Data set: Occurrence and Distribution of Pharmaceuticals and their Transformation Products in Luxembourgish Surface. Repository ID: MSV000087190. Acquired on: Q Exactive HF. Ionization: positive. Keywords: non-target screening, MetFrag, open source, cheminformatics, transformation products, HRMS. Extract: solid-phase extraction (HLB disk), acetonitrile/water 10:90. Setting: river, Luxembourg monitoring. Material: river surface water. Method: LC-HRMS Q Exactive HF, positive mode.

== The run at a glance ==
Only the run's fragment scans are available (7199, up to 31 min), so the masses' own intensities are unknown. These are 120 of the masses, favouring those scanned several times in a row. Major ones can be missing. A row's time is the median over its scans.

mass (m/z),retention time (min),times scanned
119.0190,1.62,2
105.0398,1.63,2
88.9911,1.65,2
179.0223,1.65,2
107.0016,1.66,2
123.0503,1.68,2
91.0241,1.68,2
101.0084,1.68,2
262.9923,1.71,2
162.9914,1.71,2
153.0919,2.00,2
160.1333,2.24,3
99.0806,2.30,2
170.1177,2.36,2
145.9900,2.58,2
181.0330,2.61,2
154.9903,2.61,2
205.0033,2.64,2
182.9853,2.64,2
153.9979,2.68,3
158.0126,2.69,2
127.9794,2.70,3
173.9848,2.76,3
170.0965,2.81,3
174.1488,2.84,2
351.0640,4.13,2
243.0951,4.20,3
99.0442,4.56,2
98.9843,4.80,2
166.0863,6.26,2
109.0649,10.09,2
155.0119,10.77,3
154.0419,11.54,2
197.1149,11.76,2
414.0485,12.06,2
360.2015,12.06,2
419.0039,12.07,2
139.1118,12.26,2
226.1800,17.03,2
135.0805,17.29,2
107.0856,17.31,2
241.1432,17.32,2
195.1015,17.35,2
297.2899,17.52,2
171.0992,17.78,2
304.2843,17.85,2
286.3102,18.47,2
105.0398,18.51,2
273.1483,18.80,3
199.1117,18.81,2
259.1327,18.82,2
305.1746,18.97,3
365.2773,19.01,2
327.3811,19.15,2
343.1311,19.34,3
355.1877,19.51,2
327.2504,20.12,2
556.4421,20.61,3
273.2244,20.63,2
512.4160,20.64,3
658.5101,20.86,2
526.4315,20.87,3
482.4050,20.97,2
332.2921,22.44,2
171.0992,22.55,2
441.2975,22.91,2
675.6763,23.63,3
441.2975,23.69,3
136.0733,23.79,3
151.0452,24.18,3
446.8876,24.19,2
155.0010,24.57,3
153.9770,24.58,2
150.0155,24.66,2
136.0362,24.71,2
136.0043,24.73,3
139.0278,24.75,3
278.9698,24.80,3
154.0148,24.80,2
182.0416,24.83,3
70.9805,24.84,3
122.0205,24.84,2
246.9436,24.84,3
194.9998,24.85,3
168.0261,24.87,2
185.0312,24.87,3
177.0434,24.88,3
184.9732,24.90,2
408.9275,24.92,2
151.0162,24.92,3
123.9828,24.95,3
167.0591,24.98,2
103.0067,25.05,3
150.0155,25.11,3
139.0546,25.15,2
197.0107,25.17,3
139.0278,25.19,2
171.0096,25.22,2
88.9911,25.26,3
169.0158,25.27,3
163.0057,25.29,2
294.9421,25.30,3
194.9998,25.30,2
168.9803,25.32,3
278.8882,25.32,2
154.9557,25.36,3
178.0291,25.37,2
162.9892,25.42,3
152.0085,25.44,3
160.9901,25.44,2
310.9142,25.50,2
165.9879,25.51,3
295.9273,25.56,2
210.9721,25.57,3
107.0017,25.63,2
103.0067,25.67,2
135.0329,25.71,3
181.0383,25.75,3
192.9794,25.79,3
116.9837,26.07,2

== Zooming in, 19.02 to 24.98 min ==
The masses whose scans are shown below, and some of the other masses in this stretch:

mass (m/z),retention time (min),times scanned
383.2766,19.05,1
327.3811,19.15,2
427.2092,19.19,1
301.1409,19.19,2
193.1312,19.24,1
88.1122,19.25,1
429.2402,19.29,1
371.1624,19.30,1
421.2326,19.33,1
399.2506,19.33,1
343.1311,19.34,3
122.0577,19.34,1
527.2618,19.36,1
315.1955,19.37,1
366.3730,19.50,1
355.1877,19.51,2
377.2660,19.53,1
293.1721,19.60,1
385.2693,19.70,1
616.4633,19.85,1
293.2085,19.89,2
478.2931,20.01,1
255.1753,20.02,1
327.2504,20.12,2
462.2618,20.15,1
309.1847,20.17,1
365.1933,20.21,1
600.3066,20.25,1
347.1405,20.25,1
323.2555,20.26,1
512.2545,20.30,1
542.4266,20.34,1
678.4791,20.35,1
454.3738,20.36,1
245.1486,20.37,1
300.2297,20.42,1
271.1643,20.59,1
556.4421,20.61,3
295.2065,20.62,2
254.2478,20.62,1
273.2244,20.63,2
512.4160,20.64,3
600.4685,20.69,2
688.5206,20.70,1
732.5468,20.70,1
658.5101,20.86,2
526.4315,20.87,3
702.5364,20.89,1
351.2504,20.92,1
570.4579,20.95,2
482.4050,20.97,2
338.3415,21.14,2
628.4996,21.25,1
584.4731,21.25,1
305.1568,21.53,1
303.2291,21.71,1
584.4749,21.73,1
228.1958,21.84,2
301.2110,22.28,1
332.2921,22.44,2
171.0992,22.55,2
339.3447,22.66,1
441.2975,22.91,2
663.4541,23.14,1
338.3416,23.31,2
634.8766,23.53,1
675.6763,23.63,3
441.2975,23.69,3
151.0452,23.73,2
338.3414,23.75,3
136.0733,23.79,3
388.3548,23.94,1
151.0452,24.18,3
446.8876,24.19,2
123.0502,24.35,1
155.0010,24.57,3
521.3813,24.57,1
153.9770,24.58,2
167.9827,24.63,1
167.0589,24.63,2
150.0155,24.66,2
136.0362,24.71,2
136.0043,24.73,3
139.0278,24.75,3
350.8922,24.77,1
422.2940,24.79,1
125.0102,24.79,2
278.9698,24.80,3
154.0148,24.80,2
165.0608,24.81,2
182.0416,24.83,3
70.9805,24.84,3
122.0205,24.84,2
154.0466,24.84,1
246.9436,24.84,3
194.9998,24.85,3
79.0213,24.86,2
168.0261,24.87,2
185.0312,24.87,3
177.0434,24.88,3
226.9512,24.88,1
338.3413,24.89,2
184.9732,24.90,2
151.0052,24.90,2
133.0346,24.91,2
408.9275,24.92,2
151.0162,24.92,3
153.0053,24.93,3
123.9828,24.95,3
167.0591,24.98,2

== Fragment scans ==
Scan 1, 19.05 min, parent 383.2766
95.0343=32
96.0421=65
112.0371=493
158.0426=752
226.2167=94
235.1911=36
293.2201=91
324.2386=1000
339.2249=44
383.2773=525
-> Tentative composition C20H40NaO5+. This ion alone may not settle the call. Much of the strong signal is not assigned to this ion.

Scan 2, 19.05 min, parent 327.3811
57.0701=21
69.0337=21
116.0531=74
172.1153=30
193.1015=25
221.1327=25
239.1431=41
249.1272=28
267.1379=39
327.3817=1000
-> Fragments with one fitting formula: 57.0701 C4H9+.

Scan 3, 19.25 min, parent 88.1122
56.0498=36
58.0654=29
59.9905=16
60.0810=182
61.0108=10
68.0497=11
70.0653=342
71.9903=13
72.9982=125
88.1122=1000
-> C5H14N+; most likely C5H13N as [M+H]+. No structure assigned.

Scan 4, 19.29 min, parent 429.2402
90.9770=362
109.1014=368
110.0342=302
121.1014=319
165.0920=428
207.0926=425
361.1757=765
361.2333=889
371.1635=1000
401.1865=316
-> Fragments with one fitting formula: 121.1014 C9H13+, 110.0342 C4H4N3O+, 109.1014 C8H13+.

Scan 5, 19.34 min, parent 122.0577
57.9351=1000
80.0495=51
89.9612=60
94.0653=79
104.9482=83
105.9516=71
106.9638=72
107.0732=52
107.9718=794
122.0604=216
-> Likely inorganic or metal-containing ion. (p = 0.80)

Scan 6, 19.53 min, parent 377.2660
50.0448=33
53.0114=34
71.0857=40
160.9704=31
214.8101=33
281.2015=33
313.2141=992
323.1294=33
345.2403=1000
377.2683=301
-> Tentative composition C21H38NaO4+. (p = 0.51).
Peak formulas, by exact mass:
377.2683 C21H38NaO4+ (precursor)
345.2403 C20H34NaO3+ (loss of CH4O)
71.0857 C5H11+

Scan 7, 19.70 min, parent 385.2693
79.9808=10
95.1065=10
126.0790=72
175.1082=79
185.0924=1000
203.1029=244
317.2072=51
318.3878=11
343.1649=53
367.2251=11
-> Tentative formulas, best first: C20H37N2O5+, score 0.61. If right, neutral C20H36N2O5, [M+H]+. Under C20H37N2O5+: peaks explained: 317.2072 C15H29N2O5+, 203.1029 C8H15N2O4+, 185.0924 C8H13N2O3+, 175.1082 C7H15N2O3+.

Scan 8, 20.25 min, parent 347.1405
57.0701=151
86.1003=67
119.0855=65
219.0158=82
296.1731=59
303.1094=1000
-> Fragments with one fitting formula: 119.0855 C9H11+, 57.0701 C4H9+.

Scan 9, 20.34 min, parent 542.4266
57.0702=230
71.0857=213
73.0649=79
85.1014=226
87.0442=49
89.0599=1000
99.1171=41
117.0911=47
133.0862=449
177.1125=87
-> [M+NH4]+ of C27H56O9; a weak lead is CCCCCCCCCCCOCCOCCOCCOCCOCCOCCOCCOCCO or something close to it. (p = 0.61).
Peak formulas, by exact mass:
177.1125 C8H17O4+
133.0862 C6H13O3+
117.0911 C6H13O2+
99.1171 C7H15+
89.0599 C4H9O2+
87.0442 C4H7O2+
85.1014 C6H13+
73.0649 C4H9O+
71.0857 C5H11+
57.0702 C4H9+

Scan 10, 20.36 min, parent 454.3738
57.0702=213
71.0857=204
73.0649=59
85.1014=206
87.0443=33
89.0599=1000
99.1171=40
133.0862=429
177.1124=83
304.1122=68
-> [M+NH4]+ of C23H48O7; a weak lead is CCCCCCCCCCCOCCOCCOCCOCCOCCOCCO or something close to it. (p = 0.66). Likely class: Organooxygen compounds.
Peak formulas, by exact mass:
177.1124 C8H17O4+
133.0862 C6H13O3+
99.1171 C7H15+
89.0599 C4H9O2+
85.1014 C6H13+
73.0649 C4H9O+
71.0857 C5H11+
57.0702 C4H9+

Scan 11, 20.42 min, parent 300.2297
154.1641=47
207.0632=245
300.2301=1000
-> The ion is C18H31NNaO+. This ion alone may not settle the call.

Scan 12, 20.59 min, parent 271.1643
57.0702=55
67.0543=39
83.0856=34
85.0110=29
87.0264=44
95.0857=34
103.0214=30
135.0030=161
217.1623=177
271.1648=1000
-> Fragments with one fitting formula: 95.0857 C7H11+, 83.0856 C6H11+, 67.0543 C5H7+, 57.0702 C4H9+.

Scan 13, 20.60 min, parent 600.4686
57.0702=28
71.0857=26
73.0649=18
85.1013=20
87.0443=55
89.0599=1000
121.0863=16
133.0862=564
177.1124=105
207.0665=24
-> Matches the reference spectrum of Polidocanol. Formula C30H62O10, ion [M+NH4]+, structure CCCCCCCCCCCCOCCOCCOCCOCCOCCOCCOCCOCCOCCO. Chain isomers are possible.
Peak formulas, by exact mass:
177.1124 C8H17O4+
133.0862 C6H13O3+
89.0599 C4H9O2+
85.1013 C6H13+
73.0649 C4H9O+
71.0857 C5H11+
57.0702 C4H9+

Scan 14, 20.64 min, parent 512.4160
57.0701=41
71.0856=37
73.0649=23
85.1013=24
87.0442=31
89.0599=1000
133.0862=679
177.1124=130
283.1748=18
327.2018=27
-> C26H58NO8+; most likely C26H54O8 as [M+NH4]+. No structure assigned. (p = 0.95).
Peak formulas, by exact mass:
177.1124 C8H17O4+
133.0862 C6H13O3+
89.0599 C4H9O2+
57.0701 C4H9+

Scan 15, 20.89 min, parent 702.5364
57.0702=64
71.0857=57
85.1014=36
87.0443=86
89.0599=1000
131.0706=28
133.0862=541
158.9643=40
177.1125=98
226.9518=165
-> [M+NH4]+ of C35H72O12; a weak lead is CCCCCCCCCCCCCOCCOCCOCCOCCOCCOCCOCCOCCOCCOCCOCCO or something close to it. (p = 0.59).
Peak formulas, by exact mass:
177.1125 C8H17O4+
133.0862 C6H13O3+
89.0599 C4H9O2+
87.0443 C4H7O2+
71.0857 C5H11+
57.0702 C4H9+

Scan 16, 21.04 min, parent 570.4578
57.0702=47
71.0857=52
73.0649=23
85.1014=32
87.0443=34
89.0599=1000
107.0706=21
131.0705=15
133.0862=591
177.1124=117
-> C29H64NO9+; most likely C29H60O9 as [M+NH4]+. No structure assigned. (p = 0.94).
Peak formulas, by exact mass:
177.1124 C8H17O4+
133.0862 C6H13O3+
89.0599 C4H9O2+
71.0857 C5H11+
57.0702 C4H9+
Candidates for C29H60O9 [M+NH4]+, with the chance of each:
CCCCCCCCCCCC(C)OCCOCCOCCOCCOCCOCCOCCOCCO 0.26
CCCCCCCCCCCCCOCCOCCOCCOCCOCCOCCOCCOCCO 0.14
CCCCCCCCCCC(CC)OCCOCCOCCOCCOCCOCCOCCOCCO (in silico) 0.04
CCCCCCC(CCCCCC)OCCOCCOCCOCCOCCOCCOCCOCCO (in silico) 0.03
not listed 0.53

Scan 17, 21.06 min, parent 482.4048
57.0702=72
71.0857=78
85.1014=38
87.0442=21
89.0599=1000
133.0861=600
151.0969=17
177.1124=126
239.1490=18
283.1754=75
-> C25H56NO7+; most likely C25H52O7 as [M+NH4]+. No structure assigned. (p = 0.98).
Peak formulas, by exact mass:
283.1754 C12H27O7+ (loss of C13H29N)
71.0857 C5H11+
57.0702 C4H9+

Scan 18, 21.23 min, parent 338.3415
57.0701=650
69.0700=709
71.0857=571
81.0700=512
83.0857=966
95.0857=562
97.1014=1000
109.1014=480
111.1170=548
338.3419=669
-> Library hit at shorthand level: FA 22:1 amide | C22H43NO | [M+H]+.
Peak formulas, by exact mass:
338.3419 C22H44NO+ (precursor)
111.1170 C8H15+
109.1014 C8H13+
97.1014 C7H13+
95.0857 C7H11+
83.0857 C6H11+
81.0700 C6H9+
71.0857 C5H11+
69.0700 C5H9+
57.0701 C4H9+

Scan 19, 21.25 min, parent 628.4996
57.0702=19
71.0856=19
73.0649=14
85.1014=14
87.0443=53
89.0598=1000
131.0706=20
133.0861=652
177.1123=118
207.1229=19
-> [M+NH4]+ of C32H66O10; a weak lead is CCCCCCCCCCCCCCOCCOCCOCCOCCOCCOCCOCCOCCOCCO or something close to it. (p = 0.65).
Peak formulas, by exact mass:
177.1123 C8H17O4+
133.0861 C6H13O3+
89.0598 C4H9O2+
87.0443 C4H7O2+

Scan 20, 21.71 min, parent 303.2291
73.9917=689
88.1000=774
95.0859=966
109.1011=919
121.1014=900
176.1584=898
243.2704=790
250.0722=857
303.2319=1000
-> A weak lead: FA 18:2, C18H32O2, [M+Na]+.

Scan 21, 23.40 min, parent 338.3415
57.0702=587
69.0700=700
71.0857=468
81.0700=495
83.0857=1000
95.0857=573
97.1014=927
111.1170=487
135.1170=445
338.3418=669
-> The ion is C22H44NO+. Possibly formed in the source. (p = 1.00).
Peak formulas, by exact mass:
338.3418 C22H44NO+ (precursor)
135.1170 C10H15+
111.1170 C8H15+
97.1014 C7H13+
95.0857 C7H11+
83.0857 C6H11+
81.0700 C6H9+
71.0857 C5H11+
69.0700 C5H9+
57.0702 C4H9+

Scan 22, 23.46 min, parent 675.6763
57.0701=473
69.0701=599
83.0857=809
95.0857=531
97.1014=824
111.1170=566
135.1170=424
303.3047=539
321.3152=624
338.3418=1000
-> The ion is C44H87N2O2+. (p = 0.99).
Peak formulas, by exact mass:
338.3418 C22H44NO+
321.3152 C22H41O+
303.3047 C22H39+
135.1170 C10H15+
111.1170 C8H15+
97.1014 C7H13+
95.0857 C7H11+
83.0857 C6H11+
69.0701 C5H9+
57.0701 C4H9+

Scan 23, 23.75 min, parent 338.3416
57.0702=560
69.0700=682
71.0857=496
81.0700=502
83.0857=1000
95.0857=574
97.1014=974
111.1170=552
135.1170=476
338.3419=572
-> The ion is C22H44NO+. Possibly formed in the source. (p = 1.00).
Peak formulas, by exact mass:
338.3419 C22H44NO+ (precursor)
135.1170 C10H15+
111.1170 C8H15+
97.1014 C7H13+
95.0857 C7H11+
83.0857 C6H11+
81.0700 C6H9+
71.0857 C5H11+
69.0700 C5H9+
57.0702 C4H9+

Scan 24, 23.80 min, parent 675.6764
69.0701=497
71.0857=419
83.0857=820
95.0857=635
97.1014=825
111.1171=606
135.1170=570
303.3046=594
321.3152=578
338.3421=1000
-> The ion is C44H87N2O2+. (p = 0.99).
Peak formulas, by exact mass:
338.3421 C22H44NO+
321.3152 C22H41O+
303.3046 C22H39+
135.1170 C10H15+
111.1171 C8H15+
97.1014 C7H13+
95.0857 C7H11+
83.0857 C6H11+
71.0857 C5H11+
69.0701 C5H9+

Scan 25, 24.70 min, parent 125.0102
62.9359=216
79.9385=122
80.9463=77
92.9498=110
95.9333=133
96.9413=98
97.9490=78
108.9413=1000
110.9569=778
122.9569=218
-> Likely inorganic or metal-containing ion. (p = 0.80)

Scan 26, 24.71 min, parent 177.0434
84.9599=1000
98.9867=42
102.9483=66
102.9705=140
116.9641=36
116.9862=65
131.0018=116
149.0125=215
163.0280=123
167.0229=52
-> Reads as calcium adduct ion (CaC5H13O4+). (p = 0.90)

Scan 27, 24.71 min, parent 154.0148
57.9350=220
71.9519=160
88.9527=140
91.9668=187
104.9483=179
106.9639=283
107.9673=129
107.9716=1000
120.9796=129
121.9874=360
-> Likely inorganic or metal-containing ion. (p = 0.80)

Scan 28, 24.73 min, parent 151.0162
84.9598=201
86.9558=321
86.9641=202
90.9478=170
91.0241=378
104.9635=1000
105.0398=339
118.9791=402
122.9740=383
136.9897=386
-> Likely inorganic or metal-containing ion. (p = 0.80)

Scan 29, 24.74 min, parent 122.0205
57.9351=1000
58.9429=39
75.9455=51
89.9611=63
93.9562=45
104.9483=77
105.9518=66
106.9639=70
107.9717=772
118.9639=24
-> Likely inorganic or metal-containing ion. (p = 0.80)

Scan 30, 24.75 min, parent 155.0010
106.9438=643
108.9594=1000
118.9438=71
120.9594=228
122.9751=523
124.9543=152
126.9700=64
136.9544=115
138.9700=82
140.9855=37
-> Precursor loses CH4O to 122.9751, C2H6O to 108.9594.

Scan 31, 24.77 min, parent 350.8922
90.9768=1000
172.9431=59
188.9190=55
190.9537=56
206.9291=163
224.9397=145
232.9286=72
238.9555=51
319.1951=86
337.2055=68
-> Likely inorganic or metal-containing ion. (p = 0.65)

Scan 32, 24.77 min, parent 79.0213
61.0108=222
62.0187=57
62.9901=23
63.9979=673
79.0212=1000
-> [M+H]+ of C2H6OS: Dimethyl sulfoxide, C[S+](C)[O-]. (p = 0.90).
Peak formulas, by exact mass:
79.0212 C2H7OS+ (precursor)
61.0108 C2H5S+ (loss of H2O)
Candidates for C2H6OS [M+H]+, with the chance of each:
Dimethyl sulfoxide, C[S+](C)[O-] 0.90
not listed 0.10

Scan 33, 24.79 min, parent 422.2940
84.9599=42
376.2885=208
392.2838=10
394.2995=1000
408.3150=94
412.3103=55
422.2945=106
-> Precursor loses CO to 394.2995, CH2O2 to 376.2885. Tentative formulas, best first: C21H44NO5S+, score 0.45.

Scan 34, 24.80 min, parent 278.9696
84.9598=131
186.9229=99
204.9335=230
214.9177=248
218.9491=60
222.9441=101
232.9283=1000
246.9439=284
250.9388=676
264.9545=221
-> Likely inorganic or metal-containing ion. (p = 0.80)

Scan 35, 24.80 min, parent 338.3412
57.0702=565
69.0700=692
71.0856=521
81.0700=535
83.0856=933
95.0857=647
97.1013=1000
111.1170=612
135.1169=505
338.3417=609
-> C22H44NO+; most likely C22H43NO as [M+H]+. No structure assigned. (p = 0.96).
Peak formulas, by exact mass:
338.3417 C22H44NO+ (precursor)
135.1169 C10H15+
111.1170 C8H15+
97.1013 C7H13+
95.0857 C7H11+
83.0856 C6H11+
81.0700 C6H9+
71.0856 C5H11+
69.0700 C5H9+
57.0702 C4H9+

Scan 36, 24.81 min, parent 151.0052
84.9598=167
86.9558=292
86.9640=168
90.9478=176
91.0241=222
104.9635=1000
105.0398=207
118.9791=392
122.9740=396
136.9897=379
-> Reads as iron adduct ion (FeC3H11O3+). (p = 0.97)

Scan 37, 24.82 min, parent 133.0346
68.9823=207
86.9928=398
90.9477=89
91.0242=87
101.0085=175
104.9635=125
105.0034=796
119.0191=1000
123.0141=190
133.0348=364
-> Reads as magnesium adduct ion (MgC3H9O4+). (p = 0.97)

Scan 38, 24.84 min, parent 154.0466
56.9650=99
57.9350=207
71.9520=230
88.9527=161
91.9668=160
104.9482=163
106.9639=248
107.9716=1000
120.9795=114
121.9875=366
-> Likely inorganic or metal-containing ion. (p = 0.80)

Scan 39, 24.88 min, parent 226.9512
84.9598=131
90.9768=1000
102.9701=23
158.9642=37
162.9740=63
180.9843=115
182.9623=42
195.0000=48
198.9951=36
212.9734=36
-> Likely salt cluster ion. (p = 0.80)

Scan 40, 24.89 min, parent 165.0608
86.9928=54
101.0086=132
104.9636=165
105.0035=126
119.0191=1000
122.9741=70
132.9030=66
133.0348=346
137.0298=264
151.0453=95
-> Reads as magnesium adduct ion (MgC4H13O5+). (p = 0.94)

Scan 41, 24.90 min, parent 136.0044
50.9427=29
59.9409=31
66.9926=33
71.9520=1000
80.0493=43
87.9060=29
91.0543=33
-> Likely inorganic or metal-containing ion. (p = 0.80)

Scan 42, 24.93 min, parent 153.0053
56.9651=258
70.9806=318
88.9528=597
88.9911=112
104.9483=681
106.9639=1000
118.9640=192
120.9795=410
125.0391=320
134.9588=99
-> Likely inorganic or metal-containing ion. (p = 0.80)

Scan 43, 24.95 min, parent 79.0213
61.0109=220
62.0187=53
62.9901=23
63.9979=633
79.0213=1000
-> [M+H]+ of C2H6OS: Dimethyl sulfoxide, C[S+](C)[O-]. (p = 0.90).
Peak formulas, by exact mass:
79.0213 C2H7OS+ (precursor)
61.0109 C2H5S+ (loss of H2O)
Candidates for C2H6OS [M+H]+, with the chance of each:
Dimethyl sulfoxide, C[S+](C)[O-] 0.90
not listed 0.10

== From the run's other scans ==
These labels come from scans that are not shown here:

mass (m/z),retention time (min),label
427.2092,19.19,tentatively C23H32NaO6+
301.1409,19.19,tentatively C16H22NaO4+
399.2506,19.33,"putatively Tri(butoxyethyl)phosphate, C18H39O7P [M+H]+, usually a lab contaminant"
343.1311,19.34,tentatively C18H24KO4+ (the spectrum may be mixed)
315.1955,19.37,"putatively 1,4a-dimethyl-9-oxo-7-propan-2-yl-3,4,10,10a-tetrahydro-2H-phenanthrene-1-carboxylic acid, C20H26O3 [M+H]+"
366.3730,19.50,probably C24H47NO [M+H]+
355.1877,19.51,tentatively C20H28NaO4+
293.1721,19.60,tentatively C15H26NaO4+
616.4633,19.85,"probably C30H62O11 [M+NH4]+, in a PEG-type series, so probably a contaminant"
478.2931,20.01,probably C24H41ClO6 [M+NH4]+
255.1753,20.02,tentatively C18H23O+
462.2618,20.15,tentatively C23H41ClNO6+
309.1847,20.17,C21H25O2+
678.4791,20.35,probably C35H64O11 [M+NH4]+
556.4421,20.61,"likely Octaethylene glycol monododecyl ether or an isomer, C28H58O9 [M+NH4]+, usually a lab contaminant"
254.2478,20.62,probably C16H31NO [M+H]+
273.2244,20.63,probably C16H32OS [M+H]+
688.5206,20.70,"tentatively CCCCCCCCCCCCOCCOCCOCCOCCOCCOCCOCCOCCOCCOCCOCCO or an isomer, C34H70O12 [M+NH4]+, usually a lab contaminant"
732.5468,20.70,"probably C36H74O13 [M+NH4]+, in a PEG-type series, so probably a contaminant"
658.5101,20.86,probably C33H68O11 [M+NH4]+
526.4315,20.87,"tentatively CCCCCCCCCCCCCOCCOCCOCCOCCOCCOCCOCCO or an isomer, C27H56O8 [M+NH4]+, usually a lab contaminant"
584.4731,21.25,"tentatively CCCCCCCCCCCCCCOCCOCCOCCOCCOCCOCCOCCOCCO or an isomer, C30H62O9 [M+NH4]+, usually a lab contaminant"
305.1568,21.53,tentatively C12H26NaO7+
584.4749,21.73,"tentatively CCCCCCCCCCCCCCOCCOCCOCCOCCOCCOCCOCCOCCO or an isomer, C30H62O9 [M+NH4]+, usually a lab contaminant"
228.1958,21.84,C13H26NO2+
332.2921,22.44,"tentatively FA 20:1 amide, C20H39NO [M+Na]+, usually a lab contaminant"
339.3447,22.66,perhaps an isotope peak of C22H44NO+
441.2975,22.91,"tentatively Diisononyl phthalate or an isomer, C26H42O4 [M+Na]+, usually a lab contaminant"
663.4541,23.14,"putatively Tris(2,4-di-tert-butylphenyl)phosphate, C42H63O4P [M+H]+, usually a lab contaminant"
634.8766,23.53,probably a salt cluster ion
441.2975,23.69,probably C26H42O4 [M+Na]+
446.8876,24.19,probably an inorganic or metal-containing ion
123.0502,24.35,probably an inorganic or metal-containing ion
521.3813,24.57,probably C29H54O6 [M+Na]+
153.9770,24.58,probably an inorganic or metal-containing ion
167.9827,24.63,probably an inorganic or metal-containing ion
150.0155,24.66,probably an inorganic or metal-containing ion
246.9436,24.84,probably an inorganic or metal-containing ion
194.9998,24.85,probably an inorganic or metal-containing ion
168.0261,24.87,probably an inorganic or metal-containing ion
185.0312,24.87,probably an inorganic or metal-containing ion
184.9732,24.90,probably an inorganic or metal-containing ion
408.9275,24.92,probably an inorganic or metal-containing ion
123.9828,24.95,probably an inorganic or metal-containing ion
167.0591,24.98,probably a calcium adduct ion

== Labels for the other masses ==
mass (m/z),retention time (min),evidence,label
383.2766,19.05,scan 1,tentatively C20H40NaO5+ (the spectrum may be mixed)
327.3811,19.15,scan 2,unlabelled
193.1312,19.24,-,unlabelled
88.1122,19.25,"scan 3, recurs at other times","probably C5H13N [M+H]+ (perhaps background, or a peak's tail)"
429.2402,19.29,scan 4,unlabelled
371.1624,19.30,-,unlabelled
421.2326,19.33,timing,"probably [M+Na]+ of the molecule that gives 399.2506 (putatively Tri(butoxyethyl)phosphate), usually a lab contaminant"
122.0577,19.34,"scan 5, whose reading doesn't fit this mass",unlabelled
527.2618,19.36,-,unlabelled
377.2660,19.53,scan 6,tentatively C21H38NaO4+
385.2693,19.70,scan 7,unlabelled
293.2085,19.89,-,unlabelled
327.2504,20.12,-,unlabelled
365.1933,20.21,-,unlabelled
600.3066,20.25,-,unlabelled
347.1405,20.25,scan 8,unlabelled
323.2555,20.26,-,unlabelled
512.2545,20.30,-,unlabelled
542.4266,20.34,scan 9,"tentatively CCCCCCCCCCCOCCOCCOCCOCCOCCOCCOCCOCCO or an isomer, C27H56O9 [M+NH4]+, usually a lab contaminant"
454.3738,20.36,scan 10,"tentatively CCCCCCCCCCCOCCOCCOCCOCCOCCOCCO or an isomer, C23H48O7 [M+NH4]+, usually a lab contaminant"
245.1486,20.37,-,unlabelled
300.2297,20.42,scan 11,probably C18H31NNaO+
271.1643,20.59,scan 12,unlabelled
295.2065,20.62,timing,probably [M+Na]+ of the molecule that gives 273.2244 (C16H32OS)
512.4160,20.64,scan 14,"probably C26H54O8 [M+NH4]+, in a PEG-type series, so probably a contaminant"
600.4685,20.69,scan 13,"putatively Polidocanol or an isomer, C30H62O10 [M+NH4]+, usually a lab contaminant"
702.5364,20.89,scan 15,"tentatively CCCCCCCCCCCCCOCCOCCOCCOCCOCCOCCOCCOCCOCCOCCOCCO or an isomer, C35H72O12 [M+NH4]+, usually a lab contaminant"
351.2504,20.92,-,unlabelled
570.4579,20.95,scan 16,probably C29H60O9 [M+NH4]+
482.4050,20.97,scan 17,probably C25H52O7 [M+NH4]+
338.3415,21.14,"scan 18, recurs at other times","putatively FA 22:1 amide, C22H43NO [M+H]+, usually a lab contaminant (perhaps background, or a peak's tail)"
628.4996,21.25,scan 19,"tentatively CCCCCCCCCCCCCCOCCOCCOCCOCCOCCOCCOCCOCCOCCO or an isomer, C32H66O10 [M+NH4]+, usually a lab contaminant"
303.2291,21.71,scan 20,"tentatively FA 18:2, C18H32O2 [M+Na]+"
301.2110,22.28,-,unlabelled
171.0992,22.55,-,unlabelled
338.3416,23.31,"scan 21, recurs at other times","C22H44NO+ (perhaps background, or a peak's tail)"
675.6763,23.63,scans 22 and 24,C44H87N2O2+
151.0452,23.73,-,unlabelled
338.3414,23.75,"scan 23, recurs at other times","C22H44NO+ (perhaps background, or a peak's tail)"
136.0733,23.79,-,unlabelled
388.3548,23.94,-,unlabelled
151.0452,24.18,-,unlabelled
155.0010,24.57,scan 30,unlabelled
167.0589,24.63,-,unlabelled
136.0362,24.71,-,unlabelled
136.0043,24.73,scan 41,probably an inorganic or metal-containing ion
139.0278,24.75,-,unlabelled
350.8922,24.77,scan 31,probably an inorganic or metal-containing ion
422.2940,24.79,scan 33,unlabelled
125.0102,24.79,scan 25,probably an inorganic or metal-containing ion
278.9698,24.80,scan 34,probably an inorganic or metal-containing ion
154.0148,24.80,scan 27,probably an inorganic or metal-containing ion
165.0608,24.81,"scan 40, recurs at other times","probably a magnesium adduct ion (perhaps background, or a peak's tail)"
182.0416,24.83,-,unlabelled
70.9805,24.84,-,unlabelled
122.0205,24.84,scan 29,probably an inorganic or metal-containing ion
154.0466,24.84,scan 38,probably an inorganic or metal-containing ion
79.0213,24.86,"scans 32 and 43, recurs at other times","Dimethyl sulfoxide, C2H6OS [M+H]+, usually a lab contaminant (perhaps background, or a peak's tail)"
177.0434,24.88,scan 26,probably a calcium adduct ion
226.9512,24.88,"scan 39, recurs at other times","probably a salt cluster ion (perhaps background, or a peak's tail)"
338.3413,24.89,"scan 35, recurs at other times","probably C22H43NO [M+H]+ (perhaps background, or a peak's tail)"
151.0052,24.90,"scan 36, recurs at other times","probably an iron adduct ion (perhaps background, or a peak's tail)"
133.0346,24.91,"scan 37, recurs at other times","probably a magnesium adduct ion (perhaps background, or a peak's tail)"
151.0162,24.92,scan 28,probably an inorganic or metal-containing ion
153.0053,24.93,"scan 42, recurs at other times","probably an inorganic or metal-containing ion (perhaps background, or a peak's tail)"

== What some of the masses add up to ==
- At 19.33 min, 2 masses probably come from one molecule, putatively Tri(butoxyethyl)phosphate (C18H39O7P), usually a lab contaminant: 399.2506 [M+H]+ and 421.2326 [M+Na]+.
- At 20.63 min, 2 masses probably come from one molecule, C16H32OS: 273.2244 [M+H]+ and 295.2065 [M+Na]+.